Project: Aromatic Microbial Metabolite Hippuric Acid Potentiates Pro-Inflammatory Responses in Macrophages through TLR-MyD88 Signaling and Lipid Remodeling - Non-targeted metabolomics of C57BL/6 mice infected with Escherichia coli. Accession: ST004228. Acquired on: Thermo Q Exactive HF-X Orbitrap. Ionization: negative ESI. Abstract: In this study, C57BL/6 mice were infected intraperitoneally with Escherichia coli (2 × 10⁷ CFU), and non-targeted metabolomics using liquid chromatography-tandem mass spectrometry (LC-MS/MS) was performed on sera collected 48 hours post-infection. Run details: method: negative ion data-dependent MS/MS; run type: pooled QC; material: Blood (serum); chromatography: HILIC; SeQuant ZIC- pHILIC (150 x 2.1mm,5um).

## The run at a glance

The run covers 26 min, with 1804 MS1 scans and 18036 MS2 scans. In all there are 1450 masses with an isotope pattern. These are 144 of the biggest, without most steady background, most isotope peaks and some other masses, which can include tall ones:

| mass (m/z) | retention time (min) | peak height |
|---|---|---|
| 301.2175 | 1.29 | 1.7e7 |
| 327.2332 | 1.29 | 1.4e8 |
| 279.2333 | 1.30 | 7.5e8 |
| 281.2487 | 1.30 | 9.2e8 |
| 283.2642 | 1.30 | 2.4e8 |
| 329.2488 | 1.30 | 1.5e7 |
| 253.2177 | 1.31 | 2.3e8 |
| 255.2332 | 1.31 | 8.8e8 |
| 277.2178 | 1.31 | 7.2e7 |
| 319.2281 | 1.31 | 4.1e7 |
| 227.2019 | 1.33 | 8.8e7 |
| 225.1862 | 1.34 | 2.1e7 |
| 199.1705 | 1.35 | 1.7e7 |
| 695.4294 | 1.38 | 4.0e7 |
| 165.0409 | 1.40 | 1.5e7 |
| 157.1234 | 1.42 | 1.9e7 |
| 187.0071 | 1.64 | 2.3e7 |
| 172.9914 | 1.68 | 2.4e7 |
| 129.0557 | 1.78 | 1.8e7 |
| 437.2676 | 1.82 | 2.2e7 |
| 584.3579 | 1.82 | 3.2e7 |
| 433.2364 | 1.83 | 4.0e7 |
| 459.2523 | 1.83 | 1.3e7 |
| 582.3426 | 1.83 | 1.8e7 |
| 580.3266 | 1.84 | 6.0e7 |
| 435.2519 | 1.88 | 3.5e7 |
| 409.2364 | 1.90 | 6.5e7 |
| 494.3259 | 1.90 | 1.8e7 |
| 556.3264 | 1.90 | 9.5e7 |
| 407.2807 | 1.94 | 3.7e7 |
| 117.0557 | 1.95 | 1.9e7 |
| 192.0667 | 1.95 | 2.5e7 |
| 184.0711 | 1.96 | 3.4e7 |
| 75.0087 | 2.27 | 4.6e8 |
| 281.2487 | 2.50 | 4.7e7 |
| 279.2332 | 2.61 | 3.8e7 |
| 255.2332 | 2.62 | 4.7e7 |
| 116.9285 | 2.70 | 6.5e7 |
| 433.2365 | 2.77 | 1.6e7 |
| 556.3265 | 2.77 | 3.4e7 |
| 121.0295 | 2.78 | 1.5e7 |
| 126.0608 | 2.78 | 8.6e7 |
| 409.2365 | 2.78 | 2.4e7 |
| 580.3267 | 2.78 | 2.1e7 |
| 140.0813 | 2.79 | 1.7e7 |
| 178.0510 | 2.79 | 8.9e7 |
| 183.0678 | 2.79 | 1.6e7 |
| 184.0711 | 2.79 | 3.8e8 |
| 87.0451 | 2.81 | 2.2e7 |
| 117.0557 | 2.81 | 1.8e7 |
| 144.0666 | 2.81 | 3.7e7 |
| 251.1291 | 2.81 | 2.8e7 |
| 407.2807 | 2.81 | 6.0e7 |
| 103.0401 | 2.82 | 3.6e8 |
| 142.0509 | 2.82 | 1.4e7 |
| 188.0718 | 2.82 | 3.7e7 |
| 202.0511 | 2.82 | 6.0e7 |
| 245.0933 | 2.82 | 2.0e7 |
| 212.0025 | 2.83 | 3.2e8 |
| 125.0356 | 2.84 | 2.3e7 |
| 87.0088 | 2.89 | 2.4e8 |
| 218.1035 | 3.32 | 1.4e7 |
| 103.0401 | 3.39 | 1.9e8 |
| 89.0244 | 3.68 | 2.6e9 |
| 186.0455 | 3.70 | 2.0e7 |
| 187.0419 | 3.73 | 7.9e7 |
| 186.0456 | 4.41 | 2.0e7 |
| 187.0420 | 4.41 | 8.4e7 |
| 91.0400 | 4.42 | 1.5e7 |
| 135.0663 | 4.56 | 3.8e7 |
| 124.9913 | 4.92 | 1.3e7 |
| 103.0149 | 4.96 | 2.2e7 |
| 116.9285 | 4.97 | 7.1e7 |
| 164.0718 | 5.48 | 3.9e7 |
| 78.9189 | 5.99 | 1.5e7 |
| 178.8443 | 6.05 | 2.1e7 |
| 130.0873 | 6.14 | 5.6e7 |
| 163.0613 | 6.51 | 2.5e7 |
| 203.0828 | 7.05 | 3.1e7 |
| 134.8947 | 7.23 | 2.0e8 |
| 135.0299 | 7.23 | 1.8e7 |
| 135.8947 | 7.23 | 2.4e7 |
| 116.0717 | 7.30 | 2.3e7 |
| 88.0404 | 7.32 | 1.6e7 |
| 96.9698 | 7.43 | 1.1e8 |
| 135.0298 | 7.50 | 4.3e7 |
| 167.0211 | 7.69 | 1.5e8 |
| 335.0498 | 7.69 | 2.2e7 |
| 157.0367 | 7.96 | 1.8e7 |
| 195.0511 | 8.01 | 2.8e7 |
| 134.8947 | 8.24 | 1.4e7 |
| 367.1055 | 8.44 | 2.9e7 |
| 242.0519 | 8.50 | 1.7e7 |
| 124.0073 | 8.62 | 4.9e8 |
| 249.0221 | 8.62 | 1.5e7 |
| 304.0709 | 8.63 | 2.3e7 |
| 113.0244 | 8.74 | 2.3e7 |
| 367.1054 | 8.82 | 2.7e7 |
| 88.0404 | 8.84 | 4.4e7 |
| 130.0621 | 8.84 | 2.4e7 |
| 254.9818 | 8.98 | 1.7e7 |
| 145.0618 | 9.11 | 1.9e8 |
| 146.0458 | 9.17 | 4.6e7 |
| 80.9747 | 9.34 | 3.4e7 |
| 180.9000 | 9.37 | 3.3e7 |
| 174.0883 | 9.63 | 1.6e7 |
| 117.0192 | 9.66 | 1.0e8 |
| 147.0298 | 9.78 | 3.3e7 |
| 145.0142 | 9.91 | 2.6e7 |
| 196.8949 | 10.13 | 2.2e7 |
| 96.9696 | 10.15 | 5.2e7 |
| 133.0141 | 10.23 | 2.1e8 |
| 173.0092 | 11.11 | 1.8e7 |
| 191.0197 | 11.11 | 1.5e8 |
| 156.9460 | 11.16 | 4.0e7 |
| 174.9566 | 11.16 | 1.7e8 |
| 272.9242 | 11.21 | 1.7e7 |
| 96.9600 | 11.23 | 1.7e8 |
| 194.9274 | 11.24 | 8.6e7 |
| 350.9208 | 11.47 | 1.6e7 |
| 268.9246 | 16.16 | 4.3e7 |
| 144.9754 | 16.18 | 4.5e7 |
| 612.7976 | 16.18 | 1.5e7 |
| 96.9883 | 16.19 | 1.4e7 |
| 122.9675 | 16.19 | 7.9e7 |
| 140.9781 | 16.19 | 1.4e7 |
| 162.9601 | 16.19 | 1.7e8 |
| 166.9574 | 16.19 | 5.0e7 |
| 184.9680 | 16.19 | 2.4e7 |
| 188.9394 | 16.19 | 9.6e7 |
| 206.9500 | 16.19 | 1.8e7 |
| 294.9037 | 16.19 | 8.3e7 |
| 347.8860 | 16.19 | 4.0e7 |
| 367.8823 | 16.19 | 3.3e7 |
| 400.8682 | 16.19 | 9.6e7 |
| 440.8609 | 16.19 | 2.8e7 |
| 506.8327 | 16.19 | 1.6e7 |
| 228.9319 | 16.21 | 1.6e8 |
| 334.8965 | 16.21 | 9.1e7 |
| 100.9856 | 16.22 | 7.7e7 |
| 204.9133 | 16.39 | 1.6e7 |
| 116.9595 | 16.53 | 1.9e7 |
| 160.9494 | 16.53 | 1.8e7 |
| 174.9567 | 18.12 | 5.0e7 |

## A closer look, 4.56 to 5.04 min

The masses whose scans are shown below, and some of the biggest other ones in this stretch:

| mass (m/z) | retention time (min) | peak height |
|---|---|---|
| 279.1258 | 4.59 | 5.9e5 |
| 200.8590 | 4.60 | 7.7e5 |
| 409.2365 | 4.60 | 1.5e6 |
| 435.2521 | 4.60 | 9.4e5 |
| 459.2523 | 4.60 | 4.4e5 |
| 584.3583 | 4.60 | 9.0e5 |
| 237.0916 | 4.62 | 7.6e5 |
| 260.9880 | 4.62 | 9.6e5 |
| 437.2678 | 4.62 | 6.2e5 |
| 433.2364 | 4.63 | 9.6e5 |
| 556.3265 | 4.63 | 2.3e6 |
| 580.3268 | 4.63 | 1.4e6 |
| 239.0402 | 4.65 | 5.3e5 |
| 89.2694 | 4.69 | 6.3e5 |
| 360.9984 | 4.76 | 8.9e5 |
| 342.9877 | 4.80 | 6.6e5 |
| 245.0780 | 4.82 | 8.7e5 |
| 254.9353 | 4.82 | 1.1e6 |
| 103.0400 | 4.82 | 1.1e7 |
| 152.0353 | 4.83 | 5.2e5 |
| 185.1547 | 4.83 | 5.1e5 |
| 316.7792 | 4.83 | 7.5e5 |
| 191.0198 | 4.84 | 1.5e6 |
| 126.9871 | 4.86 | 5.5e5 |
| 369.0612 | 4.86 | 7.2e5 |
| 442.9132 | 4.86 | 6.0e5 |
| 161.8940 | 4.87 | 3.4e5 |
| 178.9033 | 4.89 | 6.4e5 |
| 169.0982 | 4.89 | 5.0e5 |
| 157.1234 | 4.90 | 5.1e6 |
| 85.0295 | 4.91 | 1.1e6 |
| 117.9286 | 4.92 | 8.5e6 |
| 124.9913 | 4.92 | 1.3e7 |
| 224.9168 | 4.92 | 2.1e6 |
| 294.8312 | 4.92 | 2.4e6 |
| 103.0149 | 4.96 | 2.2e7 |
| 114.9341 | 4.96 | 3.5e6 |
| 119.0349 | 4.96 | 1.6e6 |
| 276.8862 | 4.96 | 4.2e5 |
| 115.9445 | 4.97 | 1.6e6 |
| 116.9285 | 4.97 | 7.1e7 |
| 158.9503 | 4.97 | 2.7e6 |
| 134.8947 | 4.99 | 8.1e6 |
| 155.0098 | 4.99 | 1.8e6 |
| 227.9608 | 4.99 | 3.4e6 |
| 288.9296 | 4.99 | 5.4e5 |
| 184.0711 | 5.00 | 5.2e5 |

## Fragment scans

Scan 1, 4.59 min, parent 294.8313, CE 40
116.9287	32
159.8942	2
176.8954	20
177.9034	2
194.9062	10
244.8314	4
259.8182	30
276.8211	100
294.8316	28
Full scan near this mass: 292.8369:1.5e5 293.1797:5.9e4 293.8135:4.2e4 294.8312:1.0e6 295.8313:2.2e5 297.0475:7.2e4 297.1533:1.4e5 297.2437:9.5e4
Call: Reads as inorganic or metal-containing ion. (p = 0.80)

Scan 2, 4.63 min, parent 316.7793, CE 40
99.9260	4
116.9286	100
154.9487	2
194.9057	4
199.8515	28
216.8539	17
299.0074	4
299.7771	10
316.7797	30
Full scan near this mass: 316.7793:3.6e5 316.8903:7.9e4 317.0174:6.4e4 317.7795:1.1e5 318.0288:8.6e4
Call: Reads as inorganic or metal-containing ion. (p = 0.80)

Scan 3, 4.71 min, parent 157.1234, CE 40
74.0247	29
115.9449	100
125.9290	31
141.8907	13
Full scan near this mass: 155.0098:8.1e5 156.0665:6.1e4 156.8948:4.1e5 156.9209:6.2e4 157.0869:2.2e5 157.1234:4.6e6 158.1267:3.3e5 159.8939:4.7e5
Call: Tentative composition C9H17O2-. Much of the strong signal is not assigned to this ion.

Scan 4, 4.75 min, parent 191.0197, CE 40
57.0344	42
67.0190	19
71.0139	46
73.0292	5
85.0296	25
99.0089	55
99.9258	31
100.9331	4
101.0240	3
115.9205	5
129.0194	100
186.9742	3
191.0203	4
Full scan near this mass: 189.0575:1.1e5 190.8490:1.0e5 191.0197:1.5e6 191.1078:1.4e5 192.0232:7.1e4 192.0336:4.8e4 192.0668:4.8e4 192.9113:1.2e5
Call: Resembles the [M-H]- spectrum of Hydroxycitric acid lactone (O=C1CC(O)(C(=O)O)C(C(=O)O)O1, m/z 189.0041); the precursor differs by +H2. That gives C6H8O7 ([M-H]-). The formula is firmer than the structure.
Assigned peaks: m/z 191.0203 C6H7O7- (precursor) | m/z 129.0194 C5H5O4- | m/z 101.0240 C4H5O3- | m/z 99.0089 C4H3O3- | m/z 85.0296 C4H5O2- | m/z 73.0292 C3H5O2- | m/z 71.0139 C3H3O2- | m/z 57.0344 C3H5O-

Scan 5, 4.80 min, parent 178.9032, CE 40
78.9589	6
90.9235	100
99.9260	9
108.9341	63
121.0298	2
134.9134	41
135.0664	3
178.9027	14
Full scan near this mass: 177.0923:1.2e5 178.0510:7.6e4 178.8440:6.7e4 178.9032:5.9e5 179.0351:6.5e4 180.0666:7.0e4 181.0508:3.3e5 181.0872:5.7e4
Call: Reads as inorganic or metal-containing ion. (p = 0.80)

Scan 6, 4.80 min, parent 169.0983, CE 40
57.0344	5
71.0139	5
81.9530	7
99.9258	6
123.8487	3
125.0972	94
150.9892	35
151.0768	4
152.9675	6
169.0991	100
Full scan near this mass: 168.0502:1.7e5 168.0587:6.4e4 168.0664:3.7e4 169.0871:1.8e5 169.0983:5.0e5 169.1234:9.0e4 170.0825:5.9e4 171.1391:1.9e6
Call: Tentative composition C8H13N2O2-. A better scan would help confirm this.

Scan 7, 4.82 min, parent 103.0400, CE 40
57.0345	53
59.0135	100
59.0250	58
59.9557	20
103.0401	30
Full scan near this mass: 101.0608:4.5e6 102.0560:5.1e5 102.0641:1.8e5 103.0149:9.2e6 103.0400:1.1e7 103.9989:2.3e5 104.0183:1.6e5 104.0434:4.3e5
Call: The ion is C4H7O3-. (p = 1.00).
Assigned peaks: m/z 103.0401 C4H7O3- (precursor) | m/z 59.0135 C2H3O2- | m/z 57.0345 C3H5O-

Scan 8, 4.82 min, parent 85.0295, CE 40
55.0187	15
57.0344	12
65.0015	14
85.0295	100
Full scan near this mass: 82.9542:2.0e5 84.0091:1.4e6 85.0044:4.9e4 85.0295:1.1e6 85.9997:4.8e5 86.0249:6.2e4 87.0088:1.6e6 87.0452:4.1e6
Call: Ion C4H5O2-, likely [M-H]- of C4H6O2; structure open. (p = 0.89).
Ranked candidates for C4H6O2 [M-H]-: 3-methyl-2H-oxet-4-ol, CC1=C(O)OC1 8% | Cyclopropane carboxylic acid, O=C(O)C1CC1 6% | not listed 86%
Assigned peaks: m/z 85.0295 C4H5O2- (precursor) | m/z 57.0344 C3H5O- | m/z 55.0187 C3H3O-

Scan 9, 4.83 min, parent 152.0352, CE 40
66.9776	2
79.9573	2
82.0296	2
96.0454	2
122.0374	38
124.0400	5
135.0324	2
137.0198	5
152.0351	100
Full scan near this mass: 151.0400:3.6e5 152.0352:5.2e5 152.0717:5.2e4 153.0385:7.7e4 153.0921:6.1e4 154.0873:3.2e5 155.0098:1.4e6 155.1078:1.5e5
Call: The ion is C7H6NO3-.

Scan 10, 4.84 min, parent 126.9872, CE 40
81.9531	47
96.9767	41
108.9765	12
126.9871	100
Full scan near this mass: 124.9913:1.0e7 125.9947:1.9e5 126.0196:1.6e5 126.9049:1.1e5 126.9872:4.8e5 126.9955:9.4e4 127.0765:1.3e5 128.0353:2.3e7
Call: Reads as inorganic or metal-containing ion. (p = 0.80)

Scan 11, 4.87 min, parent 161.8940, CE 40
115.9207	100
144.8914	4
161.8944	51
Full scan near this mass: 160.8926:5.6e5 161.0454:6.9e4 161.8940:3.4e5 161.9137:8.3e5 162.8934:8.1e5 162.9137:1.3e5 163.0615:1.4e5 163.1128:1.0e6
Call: Reads as inorganic or metal-containing ion. (p = 0.80) The spectrum may be mixed.

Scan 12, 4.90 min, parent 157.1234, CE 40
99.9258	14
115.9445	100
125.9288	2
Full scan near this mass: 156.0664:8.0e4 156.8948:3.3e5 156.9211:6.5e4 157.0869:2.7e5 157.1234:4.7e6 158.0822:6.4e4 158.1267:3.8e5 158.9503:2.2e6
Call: Tentative composition C9H17O2-. Much of the strong signal is not assigned to this ion.

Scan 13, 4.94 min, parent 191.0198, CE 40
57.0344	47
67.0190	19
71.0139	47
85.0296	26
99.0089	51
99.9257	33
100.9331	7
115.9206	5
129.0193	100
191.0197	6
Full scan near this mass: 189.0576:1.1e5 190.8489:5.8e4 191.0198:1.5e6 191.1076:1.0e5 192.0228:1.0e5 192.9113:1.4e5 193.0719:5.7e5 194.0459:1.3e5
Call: Ion C6H7O7-, likely [M-H]- of C6H8O7; structure open. (p = 1.00).
Assigned peaks: m/z 191.0197 C6H7O7- (precursor) | m/z 129.0193 C5H5O4- | m/z 99.0089 C4H3O3- | m/z 85.0296 C4H5O2- | m/z 71.0139 C3H3O2- | m/z 67.0190 C4H3O- | m/z 57.0344 C3H5O-

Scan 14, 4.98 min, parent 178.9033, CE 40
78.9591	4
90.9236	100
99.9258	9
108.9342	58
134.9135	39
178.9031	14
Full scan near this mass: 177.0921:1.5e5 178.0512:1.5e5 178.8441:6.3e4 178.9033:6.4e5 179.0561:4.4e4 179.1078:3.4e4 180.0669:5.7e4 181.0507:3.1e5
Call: Reads as inorganic or metal-containing ion. (p = 0.80)

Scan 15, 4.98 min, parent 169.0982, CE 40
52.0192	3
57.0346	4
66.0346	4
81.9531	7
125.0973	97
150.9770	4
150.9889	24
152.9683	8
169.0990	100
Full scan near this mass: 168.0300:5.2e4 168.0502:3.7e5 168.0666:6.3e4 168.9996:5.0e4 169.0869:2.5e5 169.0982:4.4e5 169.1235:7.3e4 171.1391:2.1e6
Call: Tentative composition C8H13N2O2-.

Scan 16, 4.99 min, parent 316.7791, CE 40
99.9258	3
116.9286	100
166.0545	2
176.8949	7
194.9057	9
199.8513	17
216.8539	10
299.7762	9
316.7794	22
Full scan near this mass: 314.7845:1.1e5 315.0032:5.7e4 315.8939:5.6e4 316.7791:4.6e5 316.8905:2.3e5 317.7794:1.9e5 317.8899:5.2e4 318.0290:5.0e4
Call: Reads as inorganic or metal-containing ion. (p = 0.80)

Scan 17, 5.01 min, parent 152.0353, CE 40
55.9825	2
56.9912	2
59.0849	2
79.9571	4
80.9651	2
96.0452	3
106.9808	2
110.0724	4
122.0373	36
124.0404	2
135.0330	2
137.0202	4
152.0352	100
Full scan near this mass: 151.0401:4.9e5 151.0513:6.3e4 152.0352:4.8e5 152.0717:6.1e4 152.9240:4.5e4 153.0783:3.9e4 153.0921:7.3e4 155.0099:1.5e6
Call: Tentative composition C7H6NO3-. The call may need more than this one scan.

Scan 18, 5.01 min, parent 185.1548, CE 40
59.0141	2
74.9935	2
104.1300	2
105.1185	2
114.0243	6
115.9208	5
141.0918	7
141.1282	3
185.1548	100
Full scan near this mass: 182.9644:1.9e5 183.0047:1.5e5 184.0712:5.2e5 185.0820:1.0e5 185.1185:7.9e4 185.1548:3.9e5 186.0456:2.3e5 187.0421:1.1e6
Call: Ion C11H21O2-, likely [M-H]- of C11H22O2; structure open.

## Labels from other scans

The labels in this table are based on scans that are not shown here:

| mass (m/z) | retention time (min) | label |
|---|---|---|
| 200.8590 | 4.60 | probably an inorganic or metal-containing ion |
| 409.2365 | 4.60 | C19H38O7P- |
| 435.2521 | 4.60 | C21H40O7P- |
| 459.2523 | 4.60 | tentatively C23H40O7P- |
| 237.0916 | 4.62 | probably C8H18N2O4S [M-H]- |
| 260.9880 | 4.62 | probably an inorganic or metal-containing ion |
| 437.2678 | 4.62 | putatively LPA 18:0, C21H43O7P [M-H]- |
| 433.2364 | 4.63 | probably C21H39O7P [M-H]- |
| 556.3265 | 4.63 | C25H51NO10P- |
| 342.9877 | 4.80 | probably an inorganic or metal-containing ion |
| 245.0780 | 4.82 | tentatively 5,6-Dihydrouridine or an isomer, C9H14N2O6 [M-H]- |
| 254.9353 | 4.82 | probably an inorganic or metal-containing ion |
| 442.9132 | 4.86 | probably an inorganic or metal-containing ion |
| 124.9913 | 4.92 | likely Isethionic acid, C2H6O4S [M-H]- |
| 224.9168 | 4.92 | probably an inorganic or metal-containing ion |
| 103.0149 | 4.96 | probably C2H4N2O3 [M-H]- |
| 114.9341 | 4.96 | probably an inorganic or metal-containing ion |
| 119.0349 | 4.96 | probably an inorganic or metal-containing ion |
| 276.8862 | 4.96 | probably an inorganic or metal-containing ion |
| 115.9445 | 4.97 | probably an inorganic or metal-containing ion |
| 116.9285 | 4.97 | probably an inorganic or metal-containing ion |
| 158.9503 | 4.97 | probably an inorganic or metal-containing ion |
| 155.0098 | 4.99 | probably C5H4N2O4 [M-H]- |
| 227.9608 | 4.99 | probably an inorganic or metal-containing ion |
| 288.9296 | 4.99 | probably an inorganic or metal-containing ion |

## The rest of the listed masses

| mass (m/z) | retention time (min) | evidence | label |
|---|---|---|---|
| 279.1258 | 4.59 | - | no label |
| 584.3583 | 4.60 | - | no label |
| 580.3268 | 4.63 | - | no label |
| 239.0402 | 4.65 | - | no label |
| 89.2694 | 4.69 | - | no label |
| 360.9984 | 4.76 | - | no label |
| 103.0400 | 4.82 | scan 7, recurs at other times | C4H7O3- (perhaps background, or a peak's tail) |
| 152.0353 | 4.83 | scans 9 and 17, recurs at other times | probably C7H6NO3- (perhaps background, or a peak's tail) |
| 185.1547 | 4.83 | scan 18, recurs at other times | probably C11H22O2 [M-H]- (perhaps background, or a peak's tail) |
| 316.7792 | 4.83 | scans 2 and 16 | probably an inorganic or metal-containing ion |
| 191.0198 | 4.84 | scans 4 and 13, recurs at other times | probably C6H8O7 [M-H]- (perhaps background, or a peak's tail) |
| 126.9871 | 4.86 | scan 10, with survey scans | probably an isotope peak of 124.9913 |
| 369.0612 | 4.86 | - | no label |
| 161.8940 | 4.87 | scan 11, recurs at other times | probably an inorganic or metal-containing ion (perhaps background, or a peak's tail) |
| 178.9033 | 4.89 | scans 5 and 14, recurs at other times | probably an inorganic or metal-containing ion (perhaps background, or a peak's tail) |
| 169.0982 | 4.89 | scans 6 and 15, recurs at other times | tentatively C8H13N2O2- (perhaps background, or a peak's tail) |
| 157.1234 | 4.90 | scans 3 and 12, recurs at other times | tentatively C9H17O2- (the spectrum may be mixed) (perhaps background, or a peak's tail) |
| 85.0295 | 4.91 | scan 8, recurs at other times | probably C4H6O2 [M-H]- (perhaps background, or a peak's tail) |
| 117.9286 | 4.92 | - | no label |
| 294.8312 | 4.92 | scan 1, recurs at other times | probably an inorganic or metal-containing ion (perhaps background, or a peak's tail) |
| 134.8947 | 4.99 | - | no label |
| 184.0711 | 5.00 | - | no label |